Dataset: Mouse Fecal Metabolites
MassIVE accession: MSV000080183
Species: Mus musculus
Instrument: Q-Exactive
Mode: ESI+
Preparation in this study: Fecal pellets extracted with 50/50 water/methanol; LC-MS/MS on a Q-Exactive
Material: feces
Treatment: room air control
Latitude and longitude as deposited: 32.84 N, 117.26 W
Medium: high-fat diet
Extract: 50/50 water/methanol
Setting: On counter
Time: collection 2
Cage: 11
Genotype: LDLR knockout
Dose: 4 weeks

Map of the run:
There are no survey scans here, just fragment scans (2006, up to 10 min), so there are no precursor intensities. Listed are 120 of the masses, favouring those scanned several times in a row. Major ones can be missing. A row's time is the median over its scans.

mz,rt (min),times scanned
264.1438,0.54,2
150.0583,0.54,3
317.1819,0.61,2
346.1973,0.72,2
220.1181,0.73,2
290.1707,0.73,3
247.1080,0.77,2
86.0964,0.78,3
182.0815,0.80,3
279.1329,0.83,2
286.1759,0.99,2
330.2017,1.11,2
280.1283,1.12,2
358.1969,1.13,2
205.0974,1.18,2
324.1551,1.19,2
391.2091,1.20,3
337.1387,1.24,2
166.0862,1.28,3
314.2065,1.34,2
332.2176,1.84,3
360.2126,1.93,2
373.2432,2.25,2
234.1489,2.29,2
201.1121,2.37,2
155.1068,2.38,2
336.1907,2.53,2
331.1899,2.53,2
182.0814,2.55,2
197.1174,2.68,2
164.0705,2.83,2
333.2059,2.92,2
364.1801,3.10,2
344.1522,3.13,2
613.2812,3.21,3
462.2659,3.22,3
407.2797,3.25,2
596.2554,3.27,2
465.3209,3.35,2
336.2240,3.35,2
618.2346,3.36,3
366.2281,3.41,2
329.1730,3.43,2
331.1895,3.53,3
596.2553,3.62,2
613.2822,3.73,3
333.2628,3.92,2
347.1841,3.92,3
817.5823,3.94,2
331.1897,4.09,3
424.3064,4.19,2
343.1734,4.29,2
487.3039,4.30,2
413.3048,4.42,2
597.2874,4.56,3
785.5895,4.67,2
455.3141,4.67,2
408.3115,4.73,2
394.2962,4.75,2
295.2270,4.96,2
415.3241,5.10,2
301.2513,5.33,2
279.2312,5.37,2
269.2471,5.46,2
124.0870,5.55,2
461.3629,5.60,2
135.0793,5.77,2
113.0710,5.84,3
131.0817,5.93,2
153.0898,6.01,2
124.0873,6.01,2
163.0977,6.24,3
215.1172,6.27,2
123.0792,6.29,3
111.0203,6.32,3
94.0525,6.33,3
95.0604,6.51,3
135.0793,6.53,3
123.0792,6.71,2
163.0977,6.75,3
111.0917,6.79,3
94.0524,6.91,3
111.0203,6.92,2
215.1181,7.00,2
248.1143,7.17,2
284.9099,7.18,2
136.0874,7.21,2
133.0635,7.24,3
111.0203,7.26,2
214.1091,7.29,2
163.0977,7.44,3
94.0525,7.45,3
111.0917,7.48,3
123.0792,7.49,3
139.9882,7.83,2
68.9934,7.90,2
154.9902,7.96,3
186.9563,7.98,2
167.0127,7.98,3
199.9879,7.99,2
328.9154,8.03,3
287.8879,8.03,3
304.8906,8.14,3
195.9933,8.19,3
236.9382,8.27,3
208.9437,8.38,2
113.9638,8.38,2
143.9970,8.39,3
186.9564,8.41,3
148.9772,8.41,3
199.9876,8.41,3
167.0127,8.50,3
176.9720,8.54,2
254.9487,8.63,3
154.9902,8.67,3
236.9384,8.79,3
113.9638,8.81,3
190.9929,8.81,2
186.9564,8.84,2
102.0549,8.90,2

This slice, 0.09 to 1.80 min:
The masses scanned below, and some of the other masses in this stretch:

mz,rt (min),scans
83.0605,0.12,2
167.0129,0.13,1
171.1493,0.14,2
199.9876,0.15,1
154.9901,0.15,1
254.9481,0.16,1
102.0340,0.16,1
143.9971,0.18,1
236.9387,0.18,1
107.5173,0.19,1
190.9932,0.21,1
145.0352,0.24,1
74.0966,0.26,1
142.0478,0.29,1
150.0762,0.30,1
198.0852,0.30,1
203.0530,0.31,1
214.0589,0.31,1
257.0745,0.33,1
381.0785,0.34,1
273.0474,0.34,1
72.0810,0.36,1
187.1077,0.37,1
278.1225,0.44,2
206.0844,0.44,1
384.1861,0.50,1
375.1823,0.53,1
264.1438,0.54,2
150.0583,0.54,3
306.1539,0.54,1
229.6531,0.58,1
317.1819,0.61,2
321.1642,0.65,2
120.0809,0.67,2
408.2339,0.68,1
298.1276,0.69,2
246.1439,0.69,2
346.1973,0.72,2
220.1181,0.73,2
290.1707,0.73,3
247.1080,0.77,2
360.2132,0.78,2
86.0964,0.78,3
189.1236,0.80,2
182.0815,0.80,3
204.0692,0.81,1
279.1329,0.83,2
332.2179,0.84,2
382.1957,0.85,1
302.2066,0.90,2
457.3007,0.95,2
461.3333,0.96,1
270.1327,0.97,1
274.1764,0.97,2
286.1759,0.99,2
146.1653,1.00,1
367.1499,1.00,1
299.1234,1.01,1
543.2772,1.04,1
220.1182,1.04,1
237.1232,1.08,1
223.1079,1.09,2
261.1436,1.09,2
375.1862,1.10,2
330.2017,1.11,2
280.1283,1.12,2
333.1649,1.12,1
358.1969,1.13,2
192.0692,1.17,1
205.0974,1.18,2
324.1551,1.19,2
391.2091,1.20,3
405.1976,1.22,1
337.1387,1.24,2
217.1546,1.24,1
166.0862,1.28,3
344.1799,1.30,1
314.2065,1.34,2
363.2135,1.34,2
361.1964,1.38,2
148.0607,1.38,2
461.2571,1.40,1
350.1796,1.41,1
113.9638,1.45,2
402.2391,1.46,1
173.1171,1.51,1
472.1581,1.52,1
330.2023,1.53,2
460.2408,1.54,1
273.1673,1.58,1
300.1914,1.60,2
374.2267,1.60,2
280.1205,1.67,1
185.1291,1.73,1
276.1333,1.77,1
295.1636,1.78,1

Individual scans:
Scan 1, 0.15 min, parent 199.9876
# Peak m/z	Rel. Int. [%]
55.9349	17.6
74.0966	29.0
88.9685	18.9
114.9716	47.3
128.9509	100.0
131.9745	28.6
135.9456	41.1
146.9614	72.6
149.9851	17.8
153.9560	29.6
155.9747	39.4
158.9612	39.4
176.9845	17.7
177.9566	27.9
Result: Likely inorganic or metal-containing ion.

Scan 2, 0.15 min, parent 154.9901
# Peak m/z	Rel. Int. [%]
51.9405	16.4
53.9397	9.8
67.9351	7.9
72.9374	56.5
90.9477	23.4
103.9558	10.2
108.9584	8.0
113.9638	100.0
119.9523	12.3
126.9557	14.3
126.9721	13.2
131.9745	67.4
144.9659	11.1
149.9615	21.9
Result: Likely inorganic or metal-containing ion.

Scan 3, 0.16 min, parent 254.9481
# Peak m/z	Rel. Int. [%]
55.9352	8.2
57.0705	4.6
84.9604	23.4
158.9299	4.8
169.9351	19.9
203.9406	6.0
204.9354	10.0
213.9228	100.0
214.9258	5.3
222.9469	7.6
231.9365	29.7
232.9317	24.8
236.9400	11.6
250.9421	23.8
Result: Likely inorganic or metal-containing ion.

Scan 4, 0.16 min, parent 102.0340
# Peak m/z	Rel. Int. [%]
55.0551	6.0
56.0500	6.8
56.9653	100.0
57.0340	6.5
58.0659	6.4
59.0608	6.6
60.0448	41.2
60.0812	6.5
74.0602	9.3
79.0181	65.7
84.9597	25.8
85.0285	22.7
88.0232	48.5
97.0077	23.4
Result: No confident match or formula.

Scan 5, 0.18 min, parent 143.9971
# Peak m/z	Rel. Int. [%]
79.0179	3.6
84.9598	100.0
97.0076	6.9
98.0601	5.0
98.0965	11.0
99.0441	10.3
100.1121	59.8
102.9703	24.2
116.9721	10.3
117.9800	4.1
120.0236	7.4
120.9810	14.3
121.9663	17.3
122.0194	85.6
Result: Likely inorganic or metal-containing ion. This scan alone may not settle the call.

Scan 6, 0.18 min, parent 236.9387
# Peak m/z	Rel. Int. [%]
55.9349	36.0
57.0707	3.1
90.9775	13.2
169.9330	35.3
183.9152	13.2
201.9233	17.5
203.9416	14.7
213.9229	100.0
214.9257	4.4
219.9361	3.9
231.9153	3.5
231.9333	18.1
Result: Likely inorganic or metal-containing ion.

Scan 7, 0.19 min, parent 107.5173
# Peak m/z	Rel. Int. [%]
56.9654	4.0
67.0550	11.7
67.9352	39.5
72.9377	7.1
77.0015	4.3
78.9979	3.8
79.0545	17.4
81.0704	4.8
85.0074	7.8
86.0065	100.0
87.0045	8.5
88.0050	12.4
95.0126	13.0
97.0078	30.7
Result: Unassigned.

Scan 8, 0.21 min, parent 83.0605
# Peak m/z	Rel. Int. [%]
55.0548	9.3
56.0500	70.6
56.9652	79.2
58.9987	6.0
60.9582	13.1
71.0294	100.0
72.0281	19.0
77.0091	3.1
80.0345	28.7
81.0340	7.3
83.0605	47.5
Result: Ion formula C4H7N2+; adduct and structure open. This scan alone may not settle the call. Some main peaks are unassigned, so the spectrum may be mixed.

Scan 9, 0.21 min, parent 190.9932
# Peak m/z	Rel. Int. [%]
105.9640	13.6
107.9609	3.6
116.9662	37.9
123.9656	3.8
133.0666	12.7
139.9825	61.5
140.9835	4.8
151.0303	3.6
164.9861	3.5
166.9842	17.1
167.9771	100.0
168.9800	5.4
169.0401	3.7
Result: Likely inorganic or metal-containing ion.

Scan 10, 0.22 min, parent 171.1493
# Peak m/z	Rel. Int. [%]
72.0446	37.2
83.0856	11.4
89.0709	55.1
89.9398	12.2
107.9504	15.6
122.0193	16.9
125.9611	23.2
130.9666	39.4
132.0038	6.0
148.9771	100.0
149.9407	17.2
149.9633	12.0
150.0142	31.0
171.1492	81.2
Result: Tentative composition C9H19N2O+. Some main peaks are unassigned, so the spectrum may be mixed.

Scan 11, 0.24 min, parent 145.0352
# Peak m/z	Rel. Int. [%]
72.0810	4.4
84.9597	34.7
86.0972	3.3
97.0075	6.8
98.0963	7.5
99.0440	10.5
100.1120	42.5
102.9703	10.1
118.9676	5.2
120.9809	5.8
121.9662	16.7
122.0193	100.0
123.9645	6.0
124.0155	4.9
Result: Unknown.

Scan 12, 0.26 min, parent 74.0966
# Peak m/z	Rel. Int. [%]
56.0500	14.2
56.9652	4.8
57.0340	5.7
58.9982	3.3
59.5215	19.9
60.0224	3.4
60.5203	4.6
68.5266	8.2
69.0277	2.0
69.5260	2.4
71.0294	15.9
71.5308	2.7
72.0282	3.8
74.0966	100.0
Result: Tentative composition C4H12N+.

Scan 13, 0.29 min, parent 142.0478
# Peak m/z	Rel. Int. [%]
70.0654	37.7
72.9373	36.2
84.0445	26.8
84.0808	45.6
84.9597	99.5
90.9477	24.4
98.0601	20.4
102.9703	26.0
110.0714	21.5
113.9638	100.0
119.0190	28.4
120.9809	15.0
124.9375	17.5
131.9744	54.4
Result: Ion formula C4H9NNaO3+; adduct and structure open. This ion alone may not settle the call. Some main peaks are unassigned, so the spectrum may be mixed.

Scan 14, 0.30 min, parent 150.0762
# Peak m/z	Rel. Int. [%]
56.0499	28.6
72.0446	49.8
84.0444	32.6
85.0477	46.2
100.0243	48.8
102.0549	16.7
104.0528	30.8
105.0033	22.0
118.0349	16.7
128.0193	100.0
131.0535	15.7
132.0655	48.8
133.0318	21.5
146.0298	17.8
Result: Tentative composition C5H12NO4+. The call may need more than this one scan. Some main peaks are unassigned, so the spectrum may be mixed.

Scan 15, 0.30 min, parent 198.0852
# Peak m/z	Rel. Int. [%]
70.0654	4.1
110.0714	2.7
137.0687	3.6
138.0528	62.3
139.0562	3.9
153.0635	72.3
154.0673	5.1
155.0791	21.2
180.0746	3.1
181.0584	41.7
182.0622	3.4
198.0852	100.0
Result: [M+Na]+ of Citrulline (C6H13N3O3); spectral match. NC(=O)NCCCC(N)C(=O)O. Belongs to Organic acids and derivatives > Carboxylic acids and derivatives.
Peak formulas, by exact mass: 137.0687 C5H10N2NaO+ loss of CH3NO2; 138.0528 C5H9NNaO2+ loss of CH4N2O; 153.0635 C5H10N2NaO2+ loss of CH3NO; 155.0791 C5H12N2NaO2+ loss of HNCO; 180.0746 C6H11N3NaO2+ loss of H2O; 181.0584 C6H10N2NaO3+ loss of NH3; 198.0852 C6H13N3NaO3+ (precursor)

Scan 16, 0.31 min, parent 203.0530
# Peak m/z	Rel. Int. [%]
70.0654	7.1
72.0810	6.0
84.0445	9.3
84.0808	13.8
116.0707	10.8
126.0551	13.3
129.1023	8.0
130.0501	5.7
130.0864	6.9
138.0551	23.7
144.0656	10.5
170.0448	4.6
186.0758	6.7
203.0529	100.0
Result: Low-mass fragments fit 130.0501 C5H8NO3+, 84.0445 C4H6NO+. Possible markers: 84.0445 (glutamate or glutamine fragment).

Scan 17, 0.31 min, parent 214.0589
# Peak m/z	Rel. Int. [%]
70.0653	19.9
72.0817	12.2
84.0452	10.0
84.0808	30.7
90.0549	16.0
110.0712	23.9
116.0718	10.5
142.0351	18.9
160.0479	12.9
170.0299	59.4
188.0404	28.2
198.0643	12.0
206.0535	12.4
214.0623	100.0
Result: Appears at about the same time as scan 15, and the two masses fit one molecule, C6H13N3O3, as [M+Na]+ there and [M+K]+ here. From this scan alone: Low-mass fragments fit 90.0549 C3H8NO2+, 84.0452 C4H6NO+. Possible markers: 84.0452 (glutamate or glutamine fragment).

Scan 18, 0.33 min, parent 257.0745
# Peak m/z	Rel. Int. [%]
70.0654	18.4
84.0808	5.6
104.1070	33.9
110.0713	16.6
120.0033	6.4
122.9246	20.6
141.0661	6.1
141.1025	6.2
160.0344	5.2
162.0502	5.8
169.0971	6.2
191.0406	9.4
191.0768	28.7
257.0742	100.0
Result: Low-mass fragments fit 70.0654 C4H8N+. Possible markers: 70.0654 (proline immonium).

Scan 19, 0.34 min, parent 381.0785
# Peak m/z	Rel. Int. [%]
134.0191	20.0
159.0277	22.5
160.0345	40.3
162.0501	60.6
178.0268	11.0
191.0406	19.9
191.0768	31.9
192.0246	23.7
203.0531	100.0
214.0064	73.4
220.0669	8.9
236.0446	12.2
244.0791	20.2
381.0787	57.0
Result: Candidate ion formulas, none certain: C16H18ClN4O3S+ 0.08.

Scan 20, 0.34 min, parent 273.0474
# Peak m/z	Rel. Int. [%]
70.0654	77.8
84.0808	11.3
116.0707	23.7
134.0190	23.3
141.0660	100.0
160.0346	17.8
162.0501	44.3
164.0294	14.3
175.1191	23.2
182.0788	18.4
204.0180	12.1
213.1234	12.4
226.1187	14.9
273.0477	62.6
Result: Low-mass fragments fit 116.0707 C5H10NO2+, 70.0654 C4H8N+. Possible markers: 70.0654 (proline immonium).

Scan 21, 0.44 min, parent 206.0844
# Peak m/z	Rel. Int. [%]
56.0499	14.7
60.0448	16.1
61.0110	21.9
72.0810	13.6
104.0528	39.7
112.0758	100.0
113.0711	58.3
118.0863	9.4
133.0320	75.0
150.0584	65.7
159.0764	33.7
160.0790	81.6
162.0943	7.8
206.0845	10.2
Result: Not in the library, but it fragments like Glycyl-dl-methionine (CSCCC(NC(=O)CN)C(=O)O) offset by -0.9952 = +CH -N. Ion C8H16NO3S+, neutral C8H15NO3S. The formula is firmer than the structure.
Peak formulas, by exact mass: 56.0499 C3H6N+; 60.0448 C2H6NO+; 61.0110 C2H5S+; 72.0810 C4H10N+; 104.0528 C4H10NS+; 112.0758 C6H10NO+ loss of C2H6O2S; 133.0320 C5H9O2S+ loss of C3H7NO; 150.0584 C5H12NO2S+ loss of C3H4O; 160.0790 C7H14NOS+ loss of CH2O2; 162.0943 C7H16NOS+ loss of CO2; 206.0845 C8H16NO3S+ (precursor)

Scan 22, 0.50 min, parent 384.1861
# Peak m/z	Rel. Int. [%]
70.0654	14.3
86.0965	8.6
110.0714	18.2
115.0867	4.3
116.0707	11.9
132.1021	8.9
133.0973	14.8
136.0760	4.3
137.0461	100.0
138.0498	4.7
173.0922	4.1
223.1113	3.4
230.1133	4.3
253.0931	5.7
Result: Low-mass fragments fit 116.0707 C5H10NO2+, 86.0965 C5H12N+, 70.0654 C4H8N+.

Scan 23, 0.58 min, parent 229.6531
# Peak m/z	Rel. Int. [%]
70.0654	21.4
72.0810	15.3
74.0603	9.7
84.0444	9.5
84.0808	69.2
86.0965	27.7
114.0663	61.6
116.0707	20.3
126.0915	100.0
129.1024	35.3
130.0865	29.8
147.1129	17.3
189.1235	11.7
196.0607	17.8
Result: Unassigned.

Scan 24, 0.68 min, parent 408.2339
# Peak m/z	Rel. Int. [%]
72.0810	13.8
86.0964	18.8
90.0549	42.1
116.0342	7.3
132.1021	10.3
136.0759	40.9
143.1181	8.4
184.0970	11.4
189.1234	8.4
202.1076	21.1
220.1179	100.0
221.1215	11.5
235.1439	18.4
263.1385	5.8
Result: Low-mass fragments fit 116.0342 C4H6NO3+, 90.0549 C3H8NO2+, 86.0964 C5H12N+, 72.0810 C4H10N+. Possible markers: 86.0964 (leucine or isoleucine immonium).

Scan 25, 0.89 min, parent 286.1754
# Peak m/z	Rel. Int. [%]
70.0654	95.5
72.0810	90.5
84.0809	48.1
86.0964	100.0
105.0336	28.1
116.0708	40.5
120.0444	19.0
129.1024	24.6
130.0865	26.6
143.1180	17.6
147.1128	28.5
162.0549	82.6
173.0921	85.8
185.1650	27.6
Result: C13H24N3O4+; most likely C13H23N3O4 as [M+H]+. No structure assigned.
Chance of each structure for C13H23N3O4 [M+H]+: Ile-Gly-Pro, CCC(C)C(N)C(=O)NCC(=O)N1CCCC1C(=O)O: 10%; CC(C)CC(N)C(=O)NCC(=O)N1CCCC1C(=O)O: 8%; not listed: 82%
Peak formulas, by exact mass: 70.0654 C4H8N+; 72.0810 C4H10N+; 84.0809 C5H10N+; 86.0964 C5H12N+; 105.0336 C7H5O+; 116.0708 C5H10NO2+; 120.0444 C7H6NO+; 129.1024 C6H13N2O+; 130.0865 C6H12NO2+; 143.1180 C7H15N2O+; 147.1128 C6H15N2O2+; 173.0921 C7H13N2O3+; 185.1650 C10H21N2O+

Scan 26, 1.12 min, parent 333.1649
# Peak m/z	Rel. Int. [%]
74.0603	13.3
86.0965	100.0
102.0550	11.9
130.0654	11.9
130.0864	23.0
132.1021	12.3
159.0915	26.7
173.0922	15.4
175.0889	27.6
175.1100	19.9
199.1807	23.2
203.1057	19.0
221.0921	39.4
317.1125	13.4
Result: Mass differences fit C8H13NO5 to 130.0864. Low-mass fragments fit 159.0915 C10H11N2+, 130.0654 C9H8N+, 102.0550 C4H8NO2+, 86.0965 C5H12N+, 74.0603 C3H8NO+. Possible markers: 159.0915 (tryptophan immonium), 86.0965 (leucine or isoleucine immonium). Candidate ion formulas, none certain: C14H25N2O7+ 0.19.

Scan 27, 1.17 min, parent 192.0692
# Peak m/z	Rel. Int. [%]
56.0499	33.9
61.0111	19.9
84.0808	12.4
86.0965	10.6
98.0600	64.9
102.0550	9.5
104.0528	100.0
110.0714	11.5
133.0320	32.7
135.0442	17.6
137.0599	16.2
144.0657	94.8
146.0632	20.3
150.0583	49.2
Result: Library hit: N-acetyl-dl-methionine; C7H13NO3S; [M+H]+; CC(=O)NC(CCSC)C(=O)O. The spectrum does not separate it from CCCC(=O)NC(CS)C(=O)O. Class: Organic acids and derivatives > Carboxylic acids and derivatives.
Peak formulas, by exact mass: 56.0499 C3H6N+; 61.0111 C2H5S+; 98.0600 C5H8NO+ loss of C2H6O2S; 102.0550 C4H8NO2+ loss of C3H6OS; 104.0528 C4H10NS+ loss of C3H4O3; 133.0320 C5H9O2S+ loss of C2H5NO; 144.0657 C6H10NO3+ loss of CH4S; 146.0632 C6H12NOS+ loss of CH2O2; 150.0583 C5H12NO2S+ loss of C2H2O

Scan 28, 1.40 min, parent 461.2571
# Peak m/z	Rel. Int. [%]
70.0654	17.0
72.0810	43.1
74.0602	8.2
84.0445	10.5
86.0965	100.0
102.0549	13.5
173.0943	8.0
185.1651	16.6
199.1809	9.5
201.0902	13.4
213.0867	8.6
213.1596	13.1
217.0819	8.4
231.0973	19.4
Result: C20H37N4O8+; most likely C20H36N4O8 as [M+H]+. No structure assigned. This scan alone may not settle the call.
Peak formulas, by exact mass: 70.0654 C4H8N+; 72.0810 C4H10N+; 74.0602 C3H8NO+; 84.0445 C4H6NO+; 86.0965 C5H12N+; 102.0549 C4H8NO2+; 185.1651 C10H21N2O+; 199.1809 C11H23N2O+; 201.0902 C13H13O2+; 213.0867 C9H13N2O4+; 213.1596 C11H21N2O2+; 217.0819 C8H13N2O5+; 231.0973 C9H15N2O5+

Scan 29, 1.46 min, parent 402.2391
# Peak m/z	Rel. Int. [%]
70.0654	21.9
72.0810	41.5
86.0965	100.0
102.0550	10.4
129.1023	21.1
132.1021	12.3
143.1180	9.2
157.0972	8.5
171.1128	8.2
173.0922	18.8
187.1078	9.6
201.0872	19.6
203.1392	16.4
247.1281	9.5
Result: Candidate ion formulas, none certain: C22H32N3O4+ 0.70. Top candidate: [M+H]+ of C22H31N3O4. Under C22H32N3O4+: fragment formulas: 203.1392 C9H19N2O3+, 201.0872 C8H13N2O4+, 187.1078 C8H15N2O3+, 173.0922 C7H13N2O3+, 171.1128 C8H15N2O2+, 157.0972 C7H13N2O2+, 143.1180 C7H15N2O+, 132.1021 C6H14NO2+, 129.1023 C6H13N2O+, 102.0550 C4H8NO2+, 86.0965 C5H12N+, 72.0810 C4H10N+, 70.0654 C4H8N+.

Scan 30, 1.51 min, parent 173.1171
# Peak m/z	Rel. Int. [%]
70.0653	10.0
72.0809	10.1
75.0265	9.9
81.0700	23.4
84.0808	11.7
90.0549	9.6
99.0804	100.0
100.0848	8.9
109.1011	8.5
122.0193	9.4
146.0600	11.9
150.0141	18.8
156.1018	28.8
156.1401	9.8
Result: Low-mass fragments fit 109.1011 C8H13+, 81.0700 C6H9+.

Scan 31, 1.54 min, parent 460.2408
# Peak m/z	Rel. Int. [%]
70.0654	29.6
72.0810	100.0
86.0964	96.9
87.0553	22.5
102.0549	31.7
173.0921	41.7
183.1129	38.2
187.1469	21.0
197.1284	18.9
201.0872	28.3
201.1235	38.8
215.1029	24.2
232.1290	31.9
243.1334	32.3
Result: C19H34N5O8+; most likely C19H33N5O8 as [M+H]+. No structure assigned. This scan alone may not settle the call.
Peak formulas, by exact mass: 70.0654 C4H8N+; 72.0810 C4H10N+; 86.0964 C5H12N+; 87.0553 C3H7N2O+; 102.0549 C4H8NO2+; 173.0921 C7H13N2O3+; 183.1129 C9H15N2O2+; 197.1284 C10H17N2O2+; 201.0872 C8H13N2O4+; 201.1235 C9H17N2O3+; 215.1029 C9H15N2O4+; 232.1290 C9H18N3O4+; 243.1334 C11H19N2O4+

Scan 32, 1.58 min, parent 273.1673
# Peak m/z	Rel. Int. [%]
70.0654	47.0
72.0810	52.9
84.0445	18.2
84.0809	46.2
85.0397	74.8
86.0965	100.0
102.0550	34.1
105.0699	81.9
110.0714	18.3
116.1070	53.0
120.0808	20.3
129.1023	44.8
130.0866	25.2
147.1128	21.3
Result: Low-mass fragments fit 120.0808 C8H10N+, 105.0699 C8H9+, 86.0965 C5H12N+, 85.0397 C3H5N2O+, 84.0809 C5H10N+, 84.0445 C4H6NO+, 72.0810 C4H10N+, 70.0654 C4H8N+. Possible markers: 120.0808 (phenylalanine immonium), 86.0965 (leucine or isoleucine immonium), 84.0809 (lysine or pipecolate immonium).

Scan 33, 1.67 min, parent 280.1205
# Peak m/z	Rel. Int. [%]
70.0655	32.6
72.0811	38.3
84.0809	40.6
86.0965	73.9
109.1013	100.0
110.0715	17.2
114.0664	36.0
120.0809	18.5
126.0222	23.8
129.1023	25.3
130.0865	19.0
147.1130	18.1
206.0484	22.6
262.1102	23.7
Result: C11H22NO5S+; most likely C11H21NO5S as [M+H]+. No structure assigned.
Peak formulas, by exact mass: 70.0655 C4H8N+; 72.0811 C4H10N+; 84.0809 C5H10N+; 86.0965 C5H12N+; 109.1013 C8H13+; 120.0809 C8H10N+; 126.0222 C2H8NO3S+; 130.0865 C6H12NO2+; 206.0484 C7H12NO4S+ loss of C4H10O; 262.1102 C11H20NO4S+ loss of H2O

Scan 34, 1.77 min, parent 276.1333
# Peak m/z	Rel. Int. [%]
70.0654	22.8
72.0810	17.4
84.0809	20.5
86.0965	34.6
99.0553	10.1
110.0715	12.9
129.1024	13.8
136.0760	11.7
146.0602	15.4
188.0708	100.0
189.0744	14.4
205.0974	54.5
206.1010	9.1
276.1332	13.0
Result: [M+H]+ of C14H17N3O3; a weak lead is Alanyl-tryptophan, CC(N)C(=O)NC(Cc1c[nH]c2ccccc12)C(=O)O or something close to it. Likely class: Carboxylic acids and derivatives.
Peak formulas, by exact mass: 70.0654 C4H8N+; 72.0810 C4H10N+; 84.0809 C5H10N+; 86.0965 C5H12N+; 99.0553 C4H7N2O+; 110.0715 C5H8N3+; 129.1024 C6H13N2O+; 136.0760 C8H10NO+; 146.0602 C9H8NO+; 188.0708 C11H10NO2+ loss of C3H8N2O; 205.0974 C11H13N2O2+ loss of C3H5NO; 276.1332 C14H18N3O3+ (precursor)

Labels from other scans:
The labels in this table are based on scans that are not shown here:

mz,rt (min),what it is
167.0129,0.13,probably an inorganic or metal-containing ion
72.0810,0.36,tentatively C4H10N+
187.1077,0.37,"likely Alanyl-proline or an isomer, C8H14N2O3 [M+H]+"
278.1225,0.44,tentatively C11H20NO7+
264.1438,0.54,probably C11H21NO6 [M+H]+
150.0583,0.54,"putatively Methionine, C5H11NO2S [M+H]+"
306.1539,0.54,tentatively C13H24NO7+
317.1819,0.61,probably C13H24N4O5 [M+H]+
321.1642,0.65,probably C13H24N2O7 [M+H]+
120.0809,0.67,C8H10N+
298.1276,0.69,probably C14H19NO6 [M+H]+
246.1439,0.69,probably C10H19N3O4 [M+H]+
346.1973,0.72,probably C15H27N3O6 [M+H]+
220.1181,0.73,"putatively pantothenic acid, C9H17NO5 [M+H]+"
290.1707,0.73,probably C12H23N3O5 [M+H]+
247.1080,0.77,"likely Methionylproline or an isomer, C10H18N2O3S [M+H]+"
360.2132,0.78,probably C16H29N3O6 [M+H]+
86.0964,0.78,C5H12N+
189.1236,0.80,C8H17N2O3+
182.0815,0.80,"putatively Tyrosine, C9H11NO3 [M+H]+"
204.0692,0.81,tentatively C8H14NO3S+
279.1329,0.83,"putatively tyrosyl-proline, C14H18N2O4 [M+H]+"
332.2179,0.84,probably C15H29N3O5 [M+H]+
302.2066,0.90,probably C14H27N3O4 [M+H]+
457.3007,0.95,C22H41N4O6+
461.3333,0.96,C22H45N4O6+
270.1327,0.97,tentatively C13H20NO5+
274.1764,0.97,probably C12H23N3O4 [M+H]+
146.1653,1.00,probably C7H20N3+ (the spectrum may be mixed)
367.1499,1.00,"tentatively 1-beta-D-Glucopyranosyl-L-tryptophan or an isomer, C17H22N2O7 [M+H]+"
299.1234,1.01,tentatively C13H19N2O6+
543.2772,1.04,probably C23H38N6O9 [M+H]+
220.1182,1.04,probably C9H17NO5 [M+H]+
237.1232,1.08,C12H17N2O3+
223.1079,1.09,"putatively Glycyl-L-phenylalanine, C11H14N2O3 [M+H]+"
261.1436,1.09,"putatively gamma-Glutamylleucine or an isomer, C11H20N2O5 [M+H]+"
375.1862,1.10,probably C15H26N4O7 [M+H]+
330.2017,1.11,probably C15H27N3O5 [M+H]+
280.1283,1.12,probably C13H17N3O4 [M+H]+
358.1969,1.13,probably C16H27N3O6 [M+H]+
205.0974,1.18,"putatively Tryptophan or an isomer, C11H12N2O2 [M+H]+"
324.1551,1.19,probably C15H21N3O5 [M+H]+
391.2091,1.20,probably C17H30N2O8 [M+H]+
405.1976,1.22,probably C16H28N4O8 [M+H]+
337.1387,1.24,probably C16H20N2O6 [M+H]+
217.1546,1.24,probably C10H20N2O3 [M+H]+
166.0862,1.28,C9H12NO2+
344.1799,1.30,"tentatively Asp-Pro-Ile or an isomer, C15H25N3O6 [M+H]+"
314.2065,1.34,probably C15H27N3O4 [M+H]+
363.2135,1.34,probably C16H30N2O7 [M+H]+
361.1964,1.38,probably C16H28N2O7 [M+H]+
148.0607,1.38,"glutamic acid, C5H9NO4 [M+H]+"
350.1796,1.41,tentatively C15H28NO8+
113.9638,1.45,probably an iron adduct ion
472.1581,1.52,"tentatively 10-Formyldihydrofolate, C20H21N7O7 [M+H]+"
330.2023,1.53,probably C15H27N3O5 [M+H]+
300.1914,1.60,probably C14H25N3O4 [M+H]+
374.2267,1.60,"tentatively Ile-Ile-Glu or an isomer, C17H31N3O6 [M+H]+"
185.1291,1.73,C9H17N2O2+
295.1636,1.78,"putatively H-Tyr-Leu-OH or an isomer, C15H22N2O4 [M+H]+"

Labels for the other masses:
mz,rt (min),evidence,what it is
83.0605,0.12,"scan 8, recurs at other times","probably C4H7N2+ (the spectrum may be mixed) (perhaps background, or a peak's tail)"
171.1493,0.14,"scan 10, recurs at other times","tentatively C9H19N2O+ (the spectrum may be mixed) (perhaps background, or a peak's tail)"
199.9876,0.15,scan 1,probably an inorganic or metal-containing ion
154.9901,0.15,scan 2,probably an inorganic or metal-containing ion
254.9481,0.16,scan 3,probably an inorganic or metal-containing ion
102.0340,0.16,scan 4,unlabelled
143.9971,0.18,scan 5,probably an inorganic or metal-containing ion
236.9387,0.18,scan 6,probably an inorganic or metal-containing ion
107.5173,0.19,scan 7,unlabelled
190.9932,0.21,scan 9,probably an inorganic or metal-containing ion
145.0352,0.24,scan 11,unlabelled
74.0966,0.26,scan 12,tentatively C4H12N+
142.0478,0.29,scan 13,probably C4H9NNaO3+ (the spectrum may be mixed)
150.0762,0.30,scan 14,tentatively C5H12NO4+ (the spectrum may be mixed)
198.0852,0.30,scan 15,"putatively Citrulline, C6H13N3O3 [M+Na]+"
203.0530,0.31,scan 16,unlabelled
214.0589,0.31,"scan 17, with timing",probably [M+K]+ of the molecule that gives 198.0852 (putatively Citrulline)
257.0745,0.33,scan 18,unlabelled
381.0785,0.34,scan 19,unlabelled
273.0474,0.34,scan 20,unlabelled
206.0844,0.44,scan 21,C8H16NO3S+
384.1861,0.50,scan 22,unlabelled
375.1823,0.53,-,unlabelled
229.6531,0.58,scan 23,unlabelled
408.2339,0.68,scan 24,unlabelled
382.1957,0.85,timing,probably [M+Na]+ of the molecule that gives 360.2132 (C16H29N3O6)
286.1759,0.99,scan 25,probably C13H23N3O4 [M+H]+
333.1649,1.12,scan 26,unlabelled
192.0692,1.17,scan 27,"putatively N-acetyl-dl-methionine or an isomer, C7H13NO3S [M+H]+"
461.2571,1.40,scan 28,probably C20H36N4O8 [M+H]+
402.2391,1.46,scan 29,unlabelled
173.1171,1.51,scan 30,unlabelled
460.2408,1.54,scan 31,probably C19H33N5O8 [M+H]+
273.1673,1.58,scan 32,unlabelled
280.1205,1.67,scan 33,probably C11H21NO5S [M+H]+
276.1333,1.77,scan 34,"tentatively Alanyl-tryptophan or an isomer, C14H17N3O3 [M+H]+"

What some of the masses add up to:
- At 0.30 min, 2 masses probably come from one molecule, putatively Citrulline (C6H13N3O3): 198.0852 [M+Na]+ and 214.0589 [M+K]+.
- At 0.78 min, 2 masses probably come from one molecule, C16H29N3O6: 360.2132 [M+H]+ and 382.1957 [M+Na]+.